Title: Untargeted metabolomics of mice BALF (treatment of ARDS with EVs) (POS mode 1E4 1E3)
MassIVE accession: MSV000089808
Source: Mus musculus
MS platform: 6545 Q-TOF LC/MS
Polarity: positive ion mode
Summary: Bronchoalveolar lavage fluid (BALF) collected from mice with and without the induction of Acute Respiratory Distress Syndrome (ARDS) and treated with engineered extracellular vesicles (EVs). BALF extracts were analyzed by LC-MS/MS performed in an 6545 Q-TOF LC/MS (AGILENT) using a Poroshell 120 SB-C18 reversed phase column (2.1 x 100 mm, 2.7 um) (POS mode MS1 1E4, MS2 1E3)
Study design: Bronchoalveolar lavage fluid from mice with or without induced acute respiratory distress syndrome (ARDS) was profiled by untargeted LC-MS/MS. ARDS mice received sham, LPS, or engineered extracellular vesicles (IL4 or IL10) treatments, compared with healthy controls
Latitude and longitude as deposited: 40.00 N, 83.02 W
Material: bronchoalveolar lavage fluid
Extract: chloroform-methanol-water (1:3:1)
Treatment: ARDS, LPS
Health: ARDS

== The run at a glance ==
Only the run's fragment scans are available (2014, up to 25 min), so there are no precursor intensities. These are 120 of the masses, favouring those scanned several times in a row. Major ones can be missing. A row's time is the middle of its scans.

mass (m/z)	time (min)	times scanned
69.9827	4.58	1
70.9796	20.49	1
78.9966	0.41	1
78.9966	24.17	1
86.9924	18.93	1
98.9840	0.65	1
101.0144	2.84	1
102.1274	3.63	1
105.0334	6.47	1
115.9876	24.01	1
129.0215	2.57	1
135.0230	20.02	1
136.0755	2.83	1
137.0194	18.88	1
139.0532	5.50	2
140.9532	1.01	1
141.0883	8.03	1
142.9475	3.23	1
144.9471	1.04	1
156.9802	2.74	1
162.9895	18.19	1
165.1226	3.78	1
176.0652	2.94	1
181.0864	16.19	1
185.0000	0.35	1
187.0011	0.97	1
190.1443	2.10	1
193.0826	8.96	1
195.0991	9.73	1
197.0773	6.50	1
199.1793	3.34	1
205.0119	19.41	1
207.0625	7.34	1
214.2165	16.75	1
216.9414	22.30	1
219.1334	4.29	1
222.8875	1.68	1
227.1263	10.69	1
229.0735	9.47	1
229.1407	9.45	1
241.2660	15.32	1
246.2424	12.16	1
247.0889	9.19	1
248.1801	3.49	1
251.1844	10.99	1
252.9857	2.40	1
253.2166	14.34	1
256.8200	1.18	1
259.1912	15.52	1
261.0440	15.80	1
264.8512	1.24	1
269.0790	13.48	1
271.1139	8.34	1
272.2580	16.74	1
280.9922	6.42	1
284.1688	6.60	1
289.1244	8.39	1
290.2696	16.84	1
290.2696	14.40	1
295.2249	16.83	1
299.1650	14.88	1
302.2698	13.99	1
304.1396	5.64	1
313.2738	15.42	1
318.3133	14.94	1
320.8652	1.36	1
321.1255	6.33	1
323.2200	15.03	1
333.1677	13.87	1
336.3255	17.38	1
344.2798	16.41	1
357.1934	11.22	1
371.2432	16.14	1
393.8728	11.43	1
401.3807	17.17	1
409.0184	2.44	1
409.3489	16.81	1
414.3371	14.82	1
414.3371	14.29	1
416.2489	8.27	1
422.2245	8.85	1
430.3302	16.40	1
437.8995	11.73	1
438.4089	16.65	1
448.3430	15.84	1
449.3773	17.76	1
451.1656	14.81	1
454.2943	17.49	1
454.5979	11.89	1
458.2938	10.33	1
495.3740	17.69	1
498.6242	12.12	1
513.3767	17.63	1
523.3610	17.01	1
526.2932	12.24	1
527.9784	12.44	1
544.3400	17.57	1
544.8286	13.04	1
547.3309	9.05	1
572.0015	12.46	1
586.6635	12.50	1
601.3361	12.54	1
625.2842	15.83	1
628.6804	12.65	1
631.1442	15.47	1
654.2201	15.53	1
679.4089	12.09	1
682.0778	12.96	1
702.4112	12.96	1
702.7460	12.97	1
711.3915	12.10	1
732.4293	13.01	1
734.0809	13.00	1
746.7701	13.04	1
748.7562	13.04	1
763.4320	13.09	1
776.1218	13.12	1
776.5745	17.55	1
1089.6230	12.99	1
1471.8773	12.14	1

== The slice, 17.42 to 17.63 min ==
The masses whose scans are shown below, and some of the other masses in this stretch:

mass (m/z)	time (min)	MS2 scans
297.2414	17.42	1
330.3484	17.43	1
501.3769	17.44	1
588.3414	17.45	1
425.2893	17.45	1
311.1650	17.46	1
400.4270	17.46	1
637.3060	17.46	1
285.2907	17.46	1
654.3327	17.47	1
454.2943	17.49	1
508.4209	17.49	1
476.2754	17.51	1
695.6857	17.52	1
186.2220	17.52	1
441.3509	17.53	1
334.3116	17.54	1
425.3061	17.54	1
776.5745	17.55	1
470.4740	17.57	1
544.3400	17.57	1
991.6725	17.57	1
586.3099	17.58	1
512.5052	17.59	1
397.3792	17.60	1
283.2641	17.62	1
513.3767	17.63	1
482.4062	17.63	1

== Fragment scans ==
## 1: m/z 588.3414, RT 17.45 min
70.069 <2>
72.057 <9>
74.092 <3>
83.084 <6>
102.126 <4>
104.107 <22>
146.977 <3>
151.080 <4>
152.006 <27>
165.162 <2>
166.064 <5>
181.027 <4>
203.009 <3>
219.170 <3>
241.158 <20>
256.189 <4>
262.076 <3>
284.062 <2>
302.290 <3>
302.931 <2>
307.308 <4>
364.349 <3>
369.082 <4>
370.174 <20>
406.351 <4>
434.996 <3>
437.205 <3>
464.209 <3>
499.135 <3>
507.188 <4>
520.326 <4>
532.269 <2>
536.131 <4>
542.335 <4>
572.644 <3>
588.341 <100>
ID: Neutral losses: CH2O2 to 542.335.

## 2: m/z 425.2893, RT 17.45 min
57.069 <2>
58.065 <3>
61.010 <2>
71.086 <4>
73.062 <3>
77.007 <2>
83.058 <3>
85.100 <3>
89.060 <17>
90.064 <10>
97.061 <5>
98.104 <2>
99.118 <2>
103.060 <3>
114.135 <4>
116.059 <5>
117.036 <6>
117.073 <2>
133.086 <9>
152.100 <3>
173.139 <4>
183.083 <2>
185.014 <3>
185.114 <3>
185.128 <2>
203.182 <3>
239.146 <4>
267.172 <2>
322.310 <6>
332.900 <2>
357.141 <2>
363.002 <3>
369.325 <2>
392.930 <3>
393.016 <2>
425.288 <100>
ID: Tentative composition C22H42NaO6+. This ion alone may not settle the call.

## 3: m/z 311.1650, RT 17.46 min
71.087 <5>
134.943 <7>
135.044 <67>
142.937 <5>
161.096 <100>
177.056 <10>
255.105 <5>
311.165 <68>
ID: Avobenzone, COc1ccc(C(=O)CC(=O)c2ccc(C(C)(C)C)cc2)cc1; C20H22O3, [M+H]+. No standard was run.
Possible structures for C20H22O3 [M+H]+ (probability): Avobenzone, COc1ccc(C(=O)CC(=O)c2ccc(C(C)(C)C)cc2)cc1, p=0.95; something else, p=0.05
Peak assignments: m/z 71.087 C5H11+; m/z 135.044 C8H7O2+ methylenedioxybenzyl or methoxybenzoyl; m/z 161.096 C11H13O+ from *C(=O)c1ccc(C(C)(C)C)cc1; m/z 177.056 C10H9O3+ from *C(=O)CC(=O)c1ccc(OC)cc1; m/z 311.165 precursor

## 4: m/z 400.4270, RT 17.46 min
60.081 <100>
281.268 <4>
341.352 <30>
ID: Tentative composition C24H54N3O+. This ion alone may not settle the call.
Peak assignments: m/z 60.081 C3H10N+; m/z 341.352 C21H45N2O+ (loss of C3H9N)

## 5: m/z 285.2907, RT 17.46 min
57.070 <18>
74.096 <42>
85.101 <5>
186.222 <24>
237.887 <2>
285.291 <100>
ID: Likely formula C17H36N2O ([M+H]+, ion C17H37N2O+). Likely class: Organic carbonic acids and derivatives.
Possible structures for C17H36N2O [M+H]+ (probability): 1-butyl-3-dodecylurea, CCCCCCCCCCCCNC(=O)NCCCC, p=0.19; something else, p=0.81
Peak assignments: m/z 57.070 C4H9+; m/z 74.096 C4H12N+; m/z 85.101 C6H13+; m/z 186.222 C12H28N+ (loss of C5H9NO); m/z 285.291 precursor

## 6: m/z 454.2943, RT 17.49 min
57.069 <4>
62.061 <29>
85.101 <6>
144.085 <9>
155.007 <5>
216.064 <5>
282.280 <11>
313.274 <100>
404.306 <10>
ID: Level 3: LPE 16:0 | C21H44NO7P | [M+H]+.
Peak assignments: m/z 57.069 C4H9+; m/z 62.061 C2H8NO+; m/z 85.101 C6H13+; m/z 282.280 C18H36NO+; m/z 313.274 C19H37O3+

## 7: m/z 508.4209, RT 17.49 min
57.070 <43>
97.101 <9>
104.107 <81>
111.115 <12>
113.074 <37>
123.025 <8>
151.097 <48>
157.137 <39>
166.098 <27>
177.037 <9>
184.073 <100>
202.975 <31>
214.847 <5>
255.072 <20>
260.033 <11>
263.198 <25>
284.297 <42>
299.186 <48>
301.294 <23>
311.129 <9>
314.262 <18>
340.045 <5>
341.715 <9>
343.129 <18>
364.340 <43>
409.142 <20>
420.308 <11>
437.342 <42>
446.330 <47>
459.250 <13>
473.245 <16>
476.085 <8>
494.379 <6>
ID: Not annotated.

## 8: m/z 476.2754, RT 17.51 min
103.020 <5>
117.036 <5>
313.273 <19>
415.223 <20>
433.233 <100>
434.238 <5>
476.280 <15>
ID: Appears at about the same time as scan 6, and together they fit one molecule, C21H44NO7P, as [M+H]+ there and [M+Na]+ here. Tentative: LPE 16:0 (C21H44NO7P, [M+Na]+).
Peak assignments: m/z 313.273 C19H37O3+; m/z 415.223 C19H37NaO6P+ (loss of C2H7NO); m/z 433.233 C19H39NaO7P+ (loss of C2H5N)

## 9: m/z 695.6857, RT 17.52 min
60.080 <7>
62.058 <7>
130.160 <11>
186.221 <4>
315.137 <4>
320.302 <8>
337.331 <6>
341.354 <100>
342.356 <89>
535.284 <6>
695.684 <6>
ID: Unassigned.

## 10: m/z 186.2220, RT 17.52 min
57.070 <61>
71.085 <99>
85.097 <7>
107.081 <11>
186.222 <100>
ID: Ion formula C12H28N+; adduct and structure open.
Peak assignments: m/z 57.070 C4H9+; m/z 71.085 C5H11+; m/z 186.222 precursor

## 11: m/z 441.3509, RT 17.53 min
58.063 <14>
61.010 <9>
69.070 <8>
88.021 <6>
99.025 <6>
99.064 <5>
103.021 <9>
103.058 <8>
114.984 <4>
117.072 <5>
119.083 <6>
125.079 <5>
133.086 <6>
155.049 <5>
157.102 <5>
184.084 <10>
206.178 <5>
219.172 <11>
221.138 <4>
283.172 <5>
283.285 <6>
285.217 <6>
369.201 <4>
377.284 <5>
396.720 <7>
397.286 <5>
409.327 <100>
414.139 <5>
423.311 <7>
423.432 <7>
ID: Neutral losses: CH4O to 409.327.

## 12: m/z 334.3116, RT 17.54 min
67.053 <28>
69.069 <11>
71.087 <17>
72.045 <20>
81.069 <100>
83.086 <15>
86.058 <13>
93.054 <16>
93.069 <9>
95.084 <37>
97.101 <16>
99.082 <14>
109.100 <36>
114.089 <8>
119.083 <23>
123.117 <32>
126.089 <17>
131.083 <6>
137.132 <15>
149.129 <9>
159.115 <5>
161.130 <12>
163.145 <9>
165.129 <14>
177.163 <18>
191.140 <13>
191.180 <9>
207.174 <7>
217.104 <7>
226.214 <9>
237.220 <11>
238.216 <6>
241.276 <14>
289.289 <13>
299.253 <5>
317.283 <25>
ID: Tentative composition C22H40NO+.
Peak assignments: m/z 67.053 C5H7+; m/z 69.069 C5H9+; m/z 71.087 C5H11+; m/z 72.045 C3H6NO+; m/z 81.069 C6H9+; m/z 83.086 C6H11+; m/z 86.058 C4H8NO+; m/z 93.069 C7H9+; m/z 95.084 C7H11+; m/z 97.101 C7H13+; m/z 99.082 C6H11O+; m/z 109.100 C8H13+; m/z 114.089 C6H12NO+; m/z 123.117 C9H15+; m/z 126.089 C7H12NO+; m/z 137.132 C10H17+; m/z 159.115 C12H15+; m/z 161.130 C12H17+; m/z 165.129 C11H17O+; m/z 177.163 C13H21+; m/z 191.140 C13H19O+; m/z 191.180 C14H23+; m/z 207.174 C14H23O+; m/z 226.214 C14H28NO+; m/z 237.220 C16H29O+ (loss of C6H11N); m/z 238.216 C15H28NO+ (loss of C7H12); m/z 289.289 C21H37+ (loss of CH3NO); m/z 317.283 C22H37O+ (loss of NH3)

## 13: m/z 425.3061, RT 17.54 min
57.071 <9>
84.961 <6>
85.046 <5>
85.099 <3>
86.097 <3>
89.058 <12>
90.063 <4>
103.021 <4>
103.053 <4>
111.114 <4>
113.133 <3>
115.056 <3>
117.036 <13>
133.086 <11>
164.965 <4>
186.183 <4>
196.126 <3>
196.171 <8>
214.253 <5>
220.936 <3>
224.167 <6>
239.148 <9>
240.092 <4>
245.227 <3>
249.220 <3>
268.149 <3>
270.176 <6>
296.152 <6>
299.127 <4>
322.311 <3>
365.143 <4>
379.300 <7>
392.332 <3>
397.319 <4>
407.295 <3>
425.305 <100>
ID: Neutral losses: H2O to 407.295, CH2O2 to 379.300.

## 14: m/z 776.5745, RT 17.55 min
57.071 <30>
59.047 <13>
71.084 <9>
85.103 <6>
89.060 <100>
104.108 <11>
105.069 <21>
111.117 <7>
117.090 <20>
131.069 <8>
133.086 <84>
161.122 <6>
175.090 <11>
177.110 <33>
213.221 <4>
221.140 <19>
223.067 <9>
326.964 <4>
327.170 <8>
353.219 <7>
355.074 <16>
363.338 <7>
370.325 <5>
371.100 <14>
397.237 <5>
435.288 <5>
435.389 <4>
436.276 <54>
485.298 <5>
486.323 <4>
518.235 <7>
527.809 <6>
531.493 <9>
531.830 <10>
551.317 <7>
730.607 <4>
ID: Tentative composition C38H82NO14+.
Possible structures for C38H78O14 [M+NH4]+ (probability): CCCCCCCCCCCCOCCOCCOCCOCCOCCOCCOCCOCCOCCOCCOCCOCCOCCO, p=0.21; something else, p=0.79
Peak assignments: m/z 57.071 C4H9+; m/z 59.047 C3H7O+; m/z 71.084 C5H11+; m/z 89.060 C4H9O2+; m/z 105.069 C8H9+; m/z 111.117 C8H15+; m/z 117.090 C6H13O2+; m/z 131.069 C6H11O3+; m/z 133.086 C6H13O3+; m/z 177.110 C8H17O4+; m/z 213.221 C14H29O+; m/z 327.170 C24H23O+; m/z 397.237 C25H33O4+; m/z 486.323 C22H48NO10+; m/z 531.493 C32H67O5+

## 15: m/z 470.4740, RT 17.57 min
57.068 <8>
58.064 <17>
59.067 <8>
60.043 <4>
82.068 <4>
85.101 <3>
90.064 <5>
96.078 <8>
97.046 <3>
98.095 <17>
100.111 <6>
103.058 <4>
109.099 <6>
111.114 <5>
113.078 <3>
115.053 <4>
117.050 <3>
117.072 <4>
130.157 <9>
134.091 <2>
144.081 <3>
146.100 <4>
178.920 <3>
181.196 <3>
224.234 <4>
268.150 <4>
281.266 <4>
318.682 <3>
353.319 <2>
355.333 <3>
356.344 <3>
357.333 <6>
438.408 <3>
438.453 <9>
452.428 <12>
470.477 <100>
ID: Not annotated.

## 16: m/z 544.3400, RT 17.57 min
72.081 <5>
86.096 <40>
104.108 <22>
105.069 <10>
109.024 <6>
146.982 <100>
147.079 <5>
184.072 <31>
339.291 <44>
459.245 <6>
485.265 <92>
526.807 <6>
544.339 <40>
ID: Likely formula C26H52NO7P ([M+Na]+, ion C26H52NNaO7P+).
Peak assignments: m/z 72.081 C4H10N+; m/z 86.096 C5H12N+; m/z 104.108 C5H14NO+; m/z 339.291 C21H39O3+; m/z 459.245 C21H41NaO7P+ (loss of C5H11N); m/z 485.265 C23H43NaO7P+ (loss of C3H9N); m/z 544.339 precursor

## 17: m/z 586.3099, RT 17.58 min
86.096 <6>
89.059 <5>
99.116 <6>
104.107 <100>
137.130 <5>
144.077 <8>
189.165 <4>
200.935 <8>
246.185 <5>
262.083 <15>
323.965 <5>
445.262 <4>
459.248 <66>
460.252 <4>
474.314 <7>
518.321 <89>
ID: Unassigned.

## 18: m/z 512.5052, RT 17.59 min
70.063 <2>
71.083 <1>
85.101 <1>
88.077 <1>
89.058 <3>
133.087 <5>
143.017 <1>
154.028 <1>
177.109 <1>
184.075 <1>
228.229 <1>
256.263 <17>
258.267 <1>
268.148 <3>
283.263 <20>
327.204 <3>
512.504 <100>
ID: Tentative composition C32H66NO3+.
Peak assignments: m/z 70.063 C4H8N+; m/z 71.083 C5H11+; m/z 85.101 C6H13+; m/z 88.077 C4H10NO+; m/z 256.263 C16H34NO+; m/z 283.263 C18H35O2+; m/z 512.504 precursor

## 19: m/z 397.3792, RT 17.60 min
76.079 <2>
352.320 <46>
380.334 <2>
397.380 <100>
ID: Ranked ion formulas (unconfirmed): C24H49N2O2+, score 0.37. Neutral losses: C2H7N to 352.320.

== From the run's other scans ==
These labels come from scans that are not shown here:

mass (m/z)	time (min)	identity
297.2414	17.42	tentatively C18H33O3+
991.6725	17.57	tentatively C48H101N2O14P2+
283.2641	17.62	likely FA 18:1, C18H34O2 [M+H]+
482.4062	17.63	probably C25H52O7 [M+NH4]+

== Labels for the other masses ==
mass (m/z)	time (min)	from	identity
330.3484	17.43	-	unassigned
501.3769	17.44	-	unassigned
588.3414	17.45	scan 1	unassigned
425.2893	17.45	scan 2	tentatively C22H42NaO6+
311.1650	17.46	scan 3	Avobenzone, C20H22O3 [M+H]+
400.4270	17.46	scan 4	tentatively C24H54N3O+
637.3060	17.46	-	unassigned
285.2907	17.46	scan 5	probably C17H36N2O [M+H]+
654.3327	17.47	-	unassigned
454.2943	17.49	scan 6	LPE 16:0, C21H44NO7P [M+H]+
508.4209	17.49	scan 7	unassigned
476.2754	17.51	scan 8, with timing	probably [M+Na]+ of the molecule that gives 454.2943 (LPE 16:0)
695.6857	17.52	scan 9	unassigned
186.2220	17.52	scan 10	C12H28N+
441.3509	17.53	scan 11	unassigned
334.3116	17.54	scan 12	tentatively C22H40NO+
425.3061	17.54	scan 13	unassigned
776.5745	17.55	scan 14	tentatively C38H82NO14+
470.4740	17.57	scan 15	unassigned
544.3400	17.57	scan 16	probably C26H52NO7P [M+Na]+
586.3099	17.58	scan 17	unassigned
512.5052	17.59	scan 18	tentatively C32H66NO3+
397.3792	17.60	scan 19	unassigned
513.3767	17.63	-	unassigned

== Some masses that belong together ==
- At 17.49 min, 2 masses probably come from one molecule, LPE 16:0 (C21H44NO7P): 454.2943 [M+H]+ and 476.2754 [M+Na]+.